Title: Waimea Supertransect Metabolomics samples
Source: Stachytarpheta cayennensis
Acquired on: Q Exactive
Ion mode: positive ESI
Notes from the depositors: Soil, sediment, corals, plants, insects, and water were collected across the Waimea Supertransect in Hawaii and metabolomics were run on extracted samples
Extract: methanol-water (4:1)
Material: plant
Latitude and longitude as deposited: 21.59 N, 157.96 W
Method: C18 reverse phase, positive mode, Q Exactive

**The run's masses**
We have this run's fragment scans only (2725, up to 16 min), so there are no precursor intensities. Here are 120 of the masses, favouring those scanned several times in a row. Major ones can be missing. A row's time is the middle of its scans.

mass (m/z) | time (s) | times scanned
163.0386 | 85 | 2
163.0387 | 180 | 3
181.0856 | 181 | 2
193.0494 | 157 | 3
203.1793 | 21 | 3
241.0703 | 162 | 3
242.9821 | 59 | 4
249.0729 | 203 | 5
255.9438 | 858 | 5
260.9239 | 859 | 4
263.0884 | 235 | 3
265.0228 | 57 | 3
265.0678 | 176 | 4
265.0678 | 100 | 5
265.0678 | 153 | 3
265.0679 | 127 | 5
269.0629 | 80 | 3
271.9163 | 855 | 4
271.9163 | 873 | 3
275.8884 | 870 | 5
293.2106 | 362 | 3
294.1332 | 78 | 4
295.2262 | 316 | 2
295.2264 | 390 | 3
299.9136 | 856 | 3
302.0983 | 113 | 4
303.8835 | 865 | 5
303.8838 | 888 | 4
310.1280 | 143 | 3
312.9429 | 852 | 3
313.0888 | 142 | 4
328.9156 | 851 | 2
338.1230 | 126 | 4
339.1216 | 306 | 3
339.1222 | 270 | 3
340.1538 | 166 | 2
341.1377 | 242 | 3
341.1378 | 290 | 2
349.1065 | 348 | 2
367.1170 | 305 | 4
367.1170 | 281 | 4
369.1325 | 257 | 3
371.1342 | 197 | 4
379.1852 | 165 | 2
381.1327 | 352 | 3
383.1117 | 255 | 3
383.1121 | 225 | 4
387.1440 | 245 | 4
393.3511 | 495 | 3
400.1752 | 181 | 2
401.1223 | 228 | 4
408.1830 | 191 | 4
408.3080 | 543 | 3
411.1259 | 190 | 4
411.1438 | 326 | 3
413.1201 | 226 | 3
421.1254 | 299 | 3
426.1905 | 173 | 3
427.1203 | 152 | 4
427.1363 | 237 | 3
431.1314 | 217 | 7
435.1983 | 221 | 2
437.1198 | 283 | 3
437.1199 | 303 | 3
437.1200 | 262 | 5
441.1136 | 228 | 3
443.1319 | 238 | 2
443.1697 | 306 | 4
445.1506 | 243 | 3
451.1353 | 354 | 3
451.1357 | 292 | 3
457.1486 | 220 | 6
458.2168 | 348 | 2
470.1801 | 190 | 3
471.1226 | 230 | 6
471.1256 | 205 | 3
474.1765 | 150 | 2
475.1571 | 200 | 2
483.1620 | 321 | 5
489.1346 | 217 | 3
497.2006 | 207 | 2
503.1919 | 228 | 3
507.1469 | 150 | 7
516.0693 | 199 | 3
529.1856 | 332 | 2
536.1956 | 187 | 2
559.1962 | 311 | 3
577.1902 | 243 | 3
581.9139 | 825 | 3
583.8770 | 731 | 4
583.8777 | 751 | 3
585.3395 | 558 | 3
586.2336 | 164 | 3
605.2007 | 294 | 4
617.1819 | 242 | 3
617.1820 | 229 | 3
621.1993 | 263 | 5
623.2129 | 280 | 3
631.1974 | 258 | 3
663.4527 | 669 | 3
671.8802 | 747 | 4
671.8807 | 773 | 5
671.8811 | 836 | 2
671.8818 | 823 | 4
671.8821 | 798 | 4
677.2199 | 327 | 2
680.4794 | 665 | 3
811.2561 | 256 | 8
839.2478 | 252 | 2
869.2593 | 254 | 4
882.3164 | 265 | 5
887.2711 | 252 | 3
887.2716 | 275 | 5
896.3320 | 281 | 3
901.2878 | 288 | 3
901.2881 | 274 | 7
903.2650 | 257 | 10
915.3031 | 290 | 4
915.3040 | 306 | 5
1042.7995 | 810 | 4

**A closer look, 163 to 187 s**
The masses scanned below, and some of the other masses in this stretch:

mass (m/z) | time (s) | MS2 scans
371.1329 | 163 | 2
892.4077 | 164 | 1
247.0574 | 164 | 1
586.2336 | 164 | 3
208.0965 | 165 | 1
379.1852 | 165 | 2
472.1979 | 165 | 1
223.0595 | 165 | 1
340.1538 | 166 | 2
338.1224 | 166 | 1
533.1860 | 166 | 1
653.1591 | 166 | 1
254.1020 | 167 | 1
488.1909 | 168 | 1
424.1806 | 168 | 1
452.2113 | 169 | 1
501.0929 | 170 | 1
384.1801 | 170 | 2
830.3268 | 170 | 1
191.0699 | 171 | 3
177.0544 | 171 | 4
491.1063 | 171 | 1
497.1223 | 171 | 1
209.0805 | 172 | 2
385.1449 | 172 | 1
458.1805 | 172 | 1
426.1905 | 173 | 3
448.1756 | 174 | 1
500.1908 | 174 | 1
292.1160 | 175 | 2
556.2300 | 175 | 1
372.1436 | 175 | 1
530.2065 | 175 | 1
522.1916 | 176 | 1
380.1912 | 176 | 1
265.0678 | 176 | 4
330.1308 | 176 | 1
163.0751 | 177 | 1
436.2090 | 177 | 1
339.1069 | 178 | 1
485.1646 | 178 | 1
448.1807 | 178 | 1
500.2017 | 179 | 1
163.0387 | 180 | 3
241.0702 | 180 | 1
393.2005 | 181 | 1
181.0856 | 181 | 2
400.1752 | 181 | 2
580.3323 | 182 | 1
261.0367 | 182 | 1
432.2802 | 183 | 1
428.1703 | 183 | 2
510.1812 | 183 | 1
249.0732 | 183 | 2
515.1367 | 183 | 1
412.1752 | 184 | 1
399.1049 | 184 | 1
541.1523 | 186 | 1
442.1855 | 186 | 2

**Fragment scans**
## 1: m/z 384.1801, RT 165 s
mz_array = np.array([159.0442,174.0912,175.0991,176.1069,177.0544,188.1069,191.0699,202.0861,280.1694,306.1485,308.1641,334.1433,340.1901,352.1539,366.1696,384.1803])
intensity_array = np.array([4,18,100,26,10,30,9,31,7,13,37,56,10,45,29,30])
C22H26NO5+; most likely C22H25NO5 as [M+H]+. No structure assigned. Estimated probability 0.95.
Fragment ions:
- 384.1803 precursor
- 366.1696 C22H24NO4+ loss of H2O
- 352.1539 C21H22NO4+ loss of CH4O
- 334.1433 C21H20NO3+
- 308.1641 C20H22NO2+ loss of C2H4O3
- 306.1485 C20H20NO2+ loss of C2H6O3
- 280.1694 C19H22NO+
- 202.0861 C12H12NO2+
- 191.0699 C11H11O3+
- 188.1069 C12H14NO+
- 177.0544 C10H9O3+
- 176.1069 C11H14NO+
- 175.0991 C11H13NO+•
- 174.0912 C11H12NO+
- 159.0442 C10H7O2+

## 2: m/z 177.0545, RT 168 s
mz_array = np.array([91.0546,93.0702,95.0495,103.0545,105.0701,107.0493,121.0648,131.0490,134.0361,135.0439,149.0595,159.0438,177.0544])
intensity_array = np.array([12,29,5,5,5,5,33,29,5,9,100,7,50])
The ion is C10H9O3+. Estimated probability 1.00. Likely class: Benzofurans.
Fragment ions:
- 177.0544 precursor
- 159.0438 C10H7O2+ loss of H2O
- 149.0595 C9H9O2+ loss of CO
- 135.0439 C8H7O2+ loss of C2H2O
- 131.0490 C9H7O+ loss of CH2O2
- 121.0648 C8H9O+ loss of C2O2
- 107.0493 C7H7O+ loss of C3H2O2
- 105.0701 C8H9+ loss of C2O3
- 103.0545 C8H7+ loss of C2H2O3
- 95.0495 C6H7O+ loss of C4H2O2
- 93.0702 C7H9+ loss of C3O3
- 91.0546 C7H7+ loss of C3H2O3

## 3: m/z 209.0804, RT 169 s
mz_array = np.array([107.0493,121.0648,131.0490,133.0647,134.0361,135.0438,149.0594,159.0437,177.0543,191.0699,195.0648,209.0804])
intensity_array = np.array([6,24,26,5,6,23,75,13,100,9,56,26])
The ion is C11H13O4+. May be an in-source fragment. Estimated probability 1.00.
Fragment ions:
- 209.0804 precursor
- 195.0648 C10H11O4+ loss of CH2
- 191.0699 C11H11O3+ loss of H2O
- 177.0543 C10H9O3+ loss of CH4O
- 159.0437 C10H7O2+
- 149.0594 C9H9O2+ loss of C2H4O2
- 135.0438 C8H7O2+ loss of C3H6O2
- 133.0647 C9H9O+ loss of C2H4O3
- 131.0490 C9H7O+ loss of C2H6O3
- 121.0648 C8H9O+ loss of C3H4O3
- 107.0493 C7H7O+

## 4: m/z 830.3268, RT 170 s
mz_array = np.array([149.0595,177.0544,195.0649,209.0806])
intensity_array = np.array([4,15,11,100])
C34H56NO22+; most likely C17H26O11 as [2M+NH4]+. No structure assigned. Estimated probability 0.83. Likely class: Prenol lipids. This ion alone may not settle the call.
Fragment ions:
- 209.0806 C11H13O4+
- 195.0649 C10H11O4+
- 177.0544 C10H9O3+
- 149.0595 C9H9O2+

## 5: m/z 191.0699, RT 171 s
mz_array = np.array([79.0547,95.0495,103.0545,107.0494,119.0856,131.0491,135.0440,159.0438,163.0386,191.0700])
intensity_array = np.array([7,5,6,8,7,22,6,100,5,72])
Level 3: related to the [M+H-H2O]+ ion of IsoFerulic acid, COc1ccc(C=CC(=O)O)cc1O, with +CH2 (+14.0157 Da). Ion formula C11H11O3+. The scaffold is a hypothesis.
Fragment ions:
- 191.0700 precursor
- 163.0386 C9H7O3+ loss of C2H4
- 159.0438 C10H7O2+ loss of CH4O
- 135.0440 C8H7O2+ loss of C3H4O
- 131.0491 C9H7O+ loss of C2H4O2
- 119.0856 C9H11+ loss of C2O3
- 103.0545 C8H7+ loss of C3H4O3

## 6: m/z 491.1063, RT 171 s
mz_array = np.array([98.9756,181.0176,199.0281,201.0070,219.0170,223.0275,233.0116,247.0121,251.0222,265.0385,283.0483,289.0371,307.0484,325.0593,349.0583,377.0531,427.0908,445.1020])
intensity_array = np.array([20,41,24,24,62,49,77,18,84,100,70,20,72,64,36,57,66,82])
Reads as metal adduct ion. Estimated probability 0.52.

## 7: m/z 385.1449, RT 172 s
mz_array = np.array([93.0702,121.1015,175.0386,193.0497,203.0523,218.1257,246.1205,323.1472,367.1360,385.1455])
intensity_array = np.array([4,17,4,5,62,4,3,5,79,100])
[M+Na]+ of C16H26O9; a weak lead is CC1=C(COC2OC(CO)C(O)C(O)C2O)C(C(CO)C(=O)O)CC1 or something close to it. Estimated probability 0.57.
Fragment ions:
- 385.1455 precursor
- 367.1360 C16H24NaO8+ loss of H2O
- 323.1472 C15H24NaO6+ loss of CH2O3
- 203.0523 C6H12NaO6+
- 193.0497 C10H9O4+
- 175.0386 C10H7O3+
- 121.1015 C9H13+
- 93.0702 C7H9+
Candidates for C16H26O9 [M+Na]+, with the chance of each:
- 28% CC1=C(COC2OC(CO)C(O)C(O)C2O)C(C(CO)C(=O)O)CC1
- 72% not listed

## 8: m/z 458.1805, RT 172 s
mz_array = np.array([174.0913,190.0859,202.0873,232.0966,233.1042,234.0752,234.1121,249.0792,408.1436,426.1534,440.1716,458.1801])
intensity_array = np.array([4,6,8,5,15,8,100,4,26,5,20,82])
Ion formula probably C24H28NO8+. Estimated probability 0.78.
Fragment ions:
- 458.1801 precursor
- 440.1716 C24H26NO7+ loss of H2O
- 408.1436 C23H22NO6+
- 234.1121 C13H16NO3+
- 233.1042 C13H15NO3+•
- 232.0966 C13H14NO3+
- 202.0873 C12H12NO2+
- 190.0859 C11H12NO2+
- 174.0913 C11H12NO+

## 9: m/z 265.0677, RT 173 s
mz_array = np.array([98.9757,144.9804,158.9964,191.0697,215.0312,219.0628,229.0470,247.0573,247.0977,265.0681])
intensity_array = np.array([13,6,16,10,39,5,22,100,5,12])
C11H14NaO6+; most likely C11H14O6 as [M+Na]+. No structure assigned. Estimated probability 0.93.
Fragment ions:
- 265.0681 precursor
- 247.0573 C11H12NaO5+ loss of H2O
- 219.0628 C10H12NaO4+ loss of CH2O2
- 191.0697 C11H11O3+
Candidates for C11H14O6 [M+Na]+, with the chance of each:
- 11% COC(=O)C1=COC(O)C2C(C)=CC(O)C12O
- 6% COC(=O)C1=COC(O)C2C1C=CC2(O)CO
- 4% COC(=O)C1=COC(O)=C2C(C)(O)CCC12O
- 4% COC(=O)C1=COC(O)C2C(CO)=CCC12O (in silico)
- 75% not listed

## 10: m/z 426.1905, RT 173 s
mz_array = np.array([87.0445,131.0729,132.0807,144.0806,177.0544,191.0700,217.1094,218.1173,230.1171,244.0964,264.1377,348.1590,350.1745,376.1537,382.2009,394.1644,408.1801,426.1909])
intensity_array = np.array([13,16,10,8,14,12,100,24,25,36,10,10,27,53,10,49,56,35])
C24H28NO6+; most likely C24H27NO6 as [M+H]+. No structure assigned. Estimated probability 0.84.
Fragment ions:
- 426.1909 precursor
- 408.1801 C24H26NO5+ loss of H2O
- 394.1644 C23H24NO5+ loss of CH4O
- 382.2009 C23H28NO4+ loss of CO2
- 376.1537 C23H22NO4+
- 350.1745 C22H24NO3+ loss of C2H4O3
- 348.1590 C22H22NO3+ loss of C2H6O3
- 264.1377 C18H18NO+
- 244.0964 C14H14NO3+
- 230.1171 C14H16NO2+
- 218.1173 C13H16NO2+
- 217.1094 C13H15NO2+•
- 191.0700 C11H11O3+
- 177.0544 C10H9O3+
- 144.0806 C10H10N+
- 132.0807 C9H10N+
- 131.0729 C9H9N+•
- 87.0445 C4H7O2+

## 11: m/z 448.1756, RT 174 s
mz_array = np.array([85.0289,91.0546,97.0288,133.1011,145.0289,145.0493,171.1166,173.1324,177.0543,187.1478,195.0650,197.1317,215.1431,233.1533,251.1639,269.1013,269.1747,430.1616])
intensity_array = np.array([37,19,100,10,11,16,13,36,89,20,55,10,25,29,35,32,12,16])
Low-mass fragments fit 173.1324 C13H17+, 171.1166 C13H15+, 133.1011 C10H13+, 97.0288 C5H5O2+, 91.0546 C7H7+, 85.0289 C4H5O2+. Often a marker: 91.0546 (benzyl or tropylium); isomers are possible. Ranked ion formulas (unconfirmed): C18H30N3O8S+, score 0.09.

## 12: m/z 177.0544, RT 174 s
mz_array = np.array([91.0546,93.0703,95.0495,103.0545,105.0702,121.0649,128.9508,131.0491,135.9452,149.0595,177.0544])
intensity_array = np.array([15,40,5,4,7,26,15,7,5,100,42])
The ion is C10H9O3+. Estimated probability 1.00. Likely class: Benzofurans.
Fragment ions:
- 177.0544 precursor
- 149.0595 C9H9O2+ loss of CO
- 131.0491 C9H7O+ loss of CH2O2
- 121.0649 C8H9O+ loss of C2O2
- 105.0702 C8H9+ loss of C2O3
- 103.0545 C8H7+ loss of C2H2O3
- 95.0495 C6H7O+ loss of C4H2O2
- 93.0703 C7H9+ loss of C3O3
- 91.0546 C7H7+ loss of C3H2O3

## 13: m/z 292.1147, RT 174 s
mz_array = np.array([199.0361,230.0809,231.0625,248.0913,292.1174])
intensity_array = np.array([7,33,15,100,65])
Ion formula probably C13H19NNaO5+. This ion alone may not settle the call.

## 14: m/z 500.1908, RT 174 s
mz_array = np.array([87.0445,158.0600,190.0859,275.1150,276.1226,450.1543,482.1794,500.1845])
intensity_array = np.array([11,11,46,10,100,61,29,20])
Low-mass fragments fit 158.0600 C10H8NO+, 87.0445 C4H7O2+.

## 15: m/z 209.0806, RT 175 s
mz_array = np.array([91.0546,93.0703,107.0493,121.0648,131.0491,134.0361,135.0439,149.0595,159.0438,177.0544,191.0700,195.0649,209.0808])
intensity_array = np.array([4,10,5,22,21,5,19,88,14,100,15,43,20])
The ion is C11H13O4+. Estimated probability 1.00.
Fragment ions:
- 209.0808 precursor
- 195.0649 C10H11O4+ loss of CH2
- 191.0700 C11H11O3+ loss of H2O
- 177.0544 C10H9O3+ loss of CH4O
- 159.0438 C10H7O2+
- 149.0595 C9H9O2+ loss of C2H4O2
- 135.0439 C8H7O2+ loss of C3H6O2
- 131.0491 C9H7O+ loss of C2H6O3
- 121.0648 C8H9O+ loss of C3H4O3
- 107.0493 C7H7O+
- 93.0703 C7H9+
- 91.0546 C7H7+

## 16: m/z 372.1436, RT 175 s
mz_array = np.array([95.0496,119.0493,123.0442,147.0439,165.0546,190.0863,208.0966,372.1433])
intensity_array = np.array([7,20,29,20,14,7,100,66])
C20H22NO6+; most likely C20H21NO6 as [M+H]+. No structure assigned. Estimated probability 0.80.
Fragment ions:
- 372.1433 precursor
- 208.0966 C11H14NO3+
- 190.0863 C11H12NO2+
- 165.0546 C9H9O3+
- 147.0439 C9H7O2+
- 123.0442 C7H7O2+
- 119.0493 C8H7O+
- 95.0496 C6H7O+

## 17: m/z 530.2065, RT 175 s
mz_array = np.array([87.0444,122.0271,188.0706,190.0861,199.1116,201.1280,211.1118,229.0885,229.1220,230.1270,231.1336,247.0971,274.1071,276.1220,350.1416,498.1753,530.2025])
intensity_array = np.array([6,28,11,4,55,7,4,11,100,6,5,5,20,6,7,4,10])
C24H36NO10S+; most likely C24H35NO10S as [M+H]+. No structure assigned. Estimated probability 0.82. Likely class: Organooxygen compounds.
Fragment ions:
- 530.2025 precursor
- 350.1416 C18H24NO4S+
- 274.1071 C15H16NO4+
- 247.0971 C14H15O4+
- 229.1220 C15H17O2+
- 229.0885 C17H11N+•
- 211.1118 C15H15O+
- 201.1280 C14H17O+
- 199.1116 C14H15O+
- 190.0861 C11H12NO2+
- 188.0706 C11H10NO2+
- 122.0271 C3H8NO2S+
- 87.0444 C4H7O2+

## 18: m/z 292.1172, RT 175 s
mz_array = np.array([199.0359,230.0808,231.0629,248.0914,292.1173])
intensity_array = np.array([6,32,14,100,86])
Ranked ion formulas (unconfirmed): C15H18NO5+, score 0.72. Top candidate: [M+H]+ of C15H17NO5. Under C15H18NO5+: assigned ions: 248.0914 C13H14NO4+, 230.0808 C13H12NO3+.

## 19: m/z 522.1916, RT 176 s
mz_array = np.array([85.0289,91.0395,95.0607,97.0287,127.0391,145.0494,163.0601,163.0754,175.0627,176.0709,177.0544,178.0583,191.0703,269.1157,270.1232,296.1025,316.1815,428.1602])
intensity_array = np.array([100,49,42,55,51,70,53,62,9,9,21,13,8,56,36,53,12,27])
Low-mass fragments fit 163.0601 C6H11O5+, 145.0494 C6H9O4+, 127.0391 C6H7O3+, 97.0287 C5H5O2+, 95.0607 C5H7N2+, 91.0395 C3H7O3+, 85.0289 C4H5O2+. Often a marker: 163.0601 (hexose oxonium); isomers are possible.

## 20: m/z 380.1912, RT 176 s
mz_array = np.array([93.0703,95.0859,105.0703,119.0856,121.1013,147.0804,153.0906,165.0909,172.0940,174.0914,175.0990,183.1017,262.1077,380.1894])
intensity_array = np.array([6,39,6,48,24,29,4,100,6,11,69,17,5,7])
The ion is C16H30NO9+. Estimated probability 0.99. Likely class: Prenol lipids.
Fragment ions:
- 380.1894 precursor
- 262.1077 C14H16NO4+
- 183.1017 C10H15O3+
- 175.0990 C11H13NO+•
- 174.0914 C11H12NO+
- 165.0909 C10H13O2+
- 153.0906 C9H13O2+
- 147.0804 C10H11O+
- 121.1013 C9H13+
- 119.0856 C9H11+
- 105.0703 C8H9+
- 95.0859 C7H11+
- 93.0703 C7H9+

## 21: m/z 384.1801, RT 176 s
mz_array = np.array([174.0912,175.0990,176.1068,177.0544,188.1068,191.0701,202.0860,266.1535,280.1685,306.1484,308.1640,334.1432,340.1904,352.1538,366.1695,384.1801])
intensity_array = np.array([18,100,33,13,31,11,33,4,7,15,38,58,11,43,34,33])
C22H26NO5+; most likely C22H25NO5 as [M+H]+. No structure assigned. Estimated probability 0.95.
Fragment ions:
- 384.1801 precursor
- 366.1695 C22H24NO4+ loss of H2O
- 352.1538 C21H22NO4+ loss of CH4O
- 340.1904 C21H26NO3+ loss of CO2
- 334.1432 C21H20NO3+
- 308.1640 C20H22NO2+ loss of C2H4O3
- 306.1484 C20H20NO2+ loss of C2H6O3
- 266.1535 C18H20NO+
- 202.0860 C12H12NO2+
- 191.0701 C11H11O3+
- 188.1068 C12H14NO+
- 177.0544 C10H9O3+
- 176.1068 C11H14NO+
- 175.0990 C11H13NO+•
- 174.0912 C11H12NO+

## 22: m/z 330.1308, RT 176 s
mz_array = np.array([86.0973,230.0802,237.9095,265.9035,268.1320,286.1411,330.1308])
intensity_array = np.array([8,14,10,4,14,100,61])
C16H21NNaO5+; most likely C16H21NO5 as [M+Na]+. No structure assigned. This ion alone may not settle the call. Estimated probability 0.83.
Fragment ions:
- 330.1308 precursor
- 286.1411 C15H21NNaO3+ loss of CO2
- 268.1320 C15H19NNaO2+ loss of CH2O3
- 86.0973 C5H12N+

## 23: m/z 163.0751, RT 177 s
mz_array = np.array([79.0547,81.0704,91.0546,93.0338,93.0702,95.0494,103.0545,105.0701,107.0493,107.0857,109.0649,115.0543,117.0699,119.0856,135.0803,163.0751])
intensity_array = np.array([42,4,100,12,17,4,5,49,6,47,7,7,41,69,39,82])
The ion is C10H11O2+. Estimated probability 1.00.
Fragment ions:
- 163.0751 precursor
- 135.0803 C9H11O+ loss of CO
- 119.0856 C9H11+ loss of CO2
- 117.0699 C9H9+ loss of CH2O2
- 115.0543 C9H7+ loss of CH4O2
- 109.0649 C7H9O+ loss of C3H2O
- 107.0857 C8H11+ loss of C2O2
- 107.0493 C7H7O+ loss of C3H4O
- 105.0701 C8H9+ loss of C2H2O2
- 103.0545 C8H7+ loss of C2H4O2
- 95.0494 C6H7O+ loss of C4H4O
- 93.0702 C7H9+ loss of C3H2O2
- 93.0338 C6H5O+ loss of C4H6O
- 91.0546 C7H7+ loss of C3H4O2
- 81.0704 C6H9+ loss of C4H2O2
- 79.0547 C6H7+ loss of C4H4O2

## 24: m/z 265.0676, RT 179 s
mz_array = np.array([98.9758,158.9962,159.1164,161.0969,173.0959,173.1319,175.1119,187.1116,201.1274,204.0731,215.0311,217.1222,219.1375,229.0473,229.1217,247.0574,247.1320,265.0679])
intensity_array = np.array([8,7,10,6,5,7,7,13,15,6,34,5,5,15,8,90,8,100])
C11H14NaO6+; most likely C11H14O6 as [M+Na]+. No structure assigned. A better scan would help confirm this. Estimated probability 0.89.
Fragment ions:
- 265.0679 precursor
- 247.0574 C11H12NaO5+ loss of H2O
Candidates for C11H14O6 [M+Na]+, with the chance of each:
- 9% COC(=O)C1=COC(O)C2C(C)=CC(O)C12O
- 5% COC(=O)C1=COC(O)C2C1C=CC2(O)CO
- 3% COC(=O)C1=COC(O)=C2C(C)(O)CCC12O
- 3% COC(=O)C1=COC(O)C2C(CO)=CCC12O (in silico)
- 80% not listed

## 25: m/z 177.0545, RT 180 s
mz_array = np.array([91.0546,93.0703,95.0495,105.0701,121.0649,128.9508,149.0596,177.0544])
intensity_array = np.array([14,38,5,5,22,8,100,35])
The ion is C10H9O3+. Estimated probability 1.00. Likely class: Benzofurans.
Fragment ions:
- 177.0544 precursor
- 149.0596 C9H9O2+ loss of CO
- 121.0649 C8H9O+ loss of C2O2
- 105.0701 C8H9+ loss of C2O3
- 95.0495 C6H7O+ loss of C4H2O2
- 93.0703 C7H9+ loss of C3O3
- 91.0546 C7H7+ loss of C3H2O3

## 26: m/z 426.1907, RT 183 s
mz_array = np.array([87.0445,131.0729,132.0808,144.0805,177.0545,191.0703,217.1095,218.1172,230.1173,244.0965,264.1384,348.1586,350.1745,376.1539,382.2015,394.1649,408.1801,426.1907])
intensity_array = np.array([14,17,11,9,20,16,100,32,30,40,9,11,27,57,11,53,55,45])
C24H28NO6+; most likely C24H27NO6 as [M+H]+. No structure assigned. Estimated probability 0.84.
Fragment ions:
- 426.1907 precursor
- 408.1801 C24H26NO5+ loss of H2O
- 394.1649 C23H24NO5+ loss of CH4O
- 382.2015 C23H28NO4+ loss of CO2
- 376.1539 C23H22NO4+
- 350.1745 C22H24NO3+ loss of C2H4O3
- 264.1384 C18H18NO+
- 244.0965 C14H14NO3+
- 230.1173 C14H16NO2+
- 218.1172 C13H16NO2+
- 217.1095 C13H15NO2+•
- 191.0703 C11H11O3+
- 177.0545 C10H9O3+
- 144.0805 C10H10N+
- 132.0808 C9H10N+
- 131.0729 C9H9N+•
- 87.0445 C4H7O2+

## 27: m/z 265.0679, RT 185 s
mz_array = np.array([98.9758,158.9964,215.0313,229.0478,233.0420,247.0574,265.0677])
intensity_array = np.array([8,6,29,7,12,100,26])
Ion formula probably C11H14NaO6+. Estimated probability 0.68.
Fragment ions:
- 265.0677 precursor
- 247.0574 C11H12NaO5+ loss of H2O
- 233.0420 C10H10NaO5+ loss of CH4O
Candidates for C11H14O6 [M+Na]+, with the chance of each:
- 11% COC(=O)C1=COC(O)C2C(CO)=CCC12O (in silico)
- 6% COC(=O)C1=COC(O)=C2C(C)(O)CCC12O
- 6% COC(=O)C1=COC(O)C2C(C)=CC(O)C12O
- 5% COC(=O)C1=COC(O)C2C1C=CC2(O)CO
- 72% not listed

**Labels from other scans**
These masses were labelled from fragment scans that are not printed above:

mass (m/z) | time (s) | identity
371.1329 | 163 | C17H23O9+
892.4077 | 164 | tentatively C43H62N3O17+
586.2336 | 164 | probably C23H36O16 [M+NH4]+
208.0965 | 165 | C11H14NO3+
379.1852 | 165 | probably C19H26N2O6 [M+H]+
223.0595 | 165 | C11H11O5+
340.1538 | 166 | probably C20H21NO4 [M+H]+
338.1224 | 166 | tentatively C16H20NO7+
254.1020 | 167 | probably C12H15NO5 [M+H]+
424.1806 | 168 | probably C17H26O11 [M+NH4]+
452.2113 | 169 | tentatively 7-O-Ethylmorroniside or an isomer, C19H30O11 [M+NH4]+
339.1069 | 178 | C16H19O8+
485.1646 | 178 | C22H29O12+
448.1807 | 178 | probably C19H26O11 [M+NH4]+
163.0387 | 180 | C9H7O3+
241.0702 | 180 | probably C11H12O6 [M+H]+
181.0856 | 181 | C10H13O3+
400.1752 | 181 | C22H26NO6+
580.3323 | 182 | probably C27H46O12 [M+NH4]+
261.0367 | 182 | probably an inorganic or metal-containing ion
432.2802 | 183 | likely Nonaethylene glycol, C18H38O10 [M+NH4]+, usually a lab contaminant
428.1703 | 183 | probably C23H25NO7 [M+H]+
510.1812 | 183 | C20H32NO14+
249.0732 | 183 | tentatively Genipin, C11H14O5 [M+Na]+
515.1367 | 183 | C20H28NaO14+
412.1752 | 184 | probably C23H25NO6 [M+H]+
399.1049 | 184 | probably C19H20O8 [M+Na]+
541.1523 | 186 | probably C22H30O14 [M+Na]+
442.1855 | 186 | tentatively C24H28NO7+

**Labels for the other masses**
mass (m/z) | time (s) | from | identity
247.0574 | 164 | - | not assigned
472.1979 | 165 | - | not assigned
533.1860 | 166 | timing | probably [M+H-2H2O]+ of the molecule that gives 586.2336 (C23H36O16)
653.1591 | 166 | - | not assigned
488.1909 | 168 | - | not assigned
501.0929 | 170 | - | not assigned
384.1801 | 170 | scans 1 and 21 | probably C22H25NO5 [M+H]+
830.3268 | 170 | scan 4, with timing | probably [2M+NH4]+ of the molecule that gives 424.1806 (C17H26O11)
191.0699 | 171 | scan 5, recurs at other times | C11H11O3+ (perhaps background, or a peak's tail)
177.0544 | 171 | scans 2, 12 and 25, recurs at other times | C10H9O3+ (perhaps background, or a peak's tail)
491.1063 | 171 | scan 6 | probably a metal adduct ion
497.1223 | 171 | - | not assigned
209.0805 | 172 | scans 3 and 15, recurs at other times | C11H13O4+ (perhaps background, or a peak's tail)
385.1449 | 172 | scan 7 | tentatively CC1=C(COC2OC(CO)C(O)C(O)C2O)C(C(CO)C(=O)O)CC1 or an isomer, C16H26O9 [M+Na]+
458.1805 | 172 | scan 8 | tentatively C24H28NO8+
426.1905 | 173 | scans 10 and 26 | probably C24H27NO6 [M+H]+
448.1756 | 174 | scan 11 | not assigned
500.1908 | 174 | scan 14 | not assigned
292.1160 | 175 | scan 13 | tentatively C13H19NNaO5+
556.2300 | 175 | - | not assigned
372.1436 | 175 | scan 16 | probably C20H21NO6 [M+H]+
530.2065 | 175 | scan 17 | probably C24H35NO10S [M+H]+
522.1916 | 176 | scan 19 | not assigned
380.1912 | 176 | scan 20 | C16H30NO9+
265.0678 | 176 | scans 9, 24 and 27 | probably C11H14O6 [M+Na]+
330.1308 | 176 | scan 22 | probably C16H21NO5 [M+Na]+
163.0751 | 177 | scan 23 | C10H11O2+
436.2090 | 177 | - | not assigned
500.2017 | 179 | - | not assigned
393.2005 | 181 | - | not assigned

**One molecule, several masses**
- At 164 s, 2 masses probably come from one molecule, C23H36O16: 586.2336 [M+NH4]+ and 533.1860 [M+H-2H2O]+.
- At 168 s, 2 masses probably come from one molecule, C17H26O11: 424.1806 [M+NH4]+ and 830.3268 [2M+NH4]+.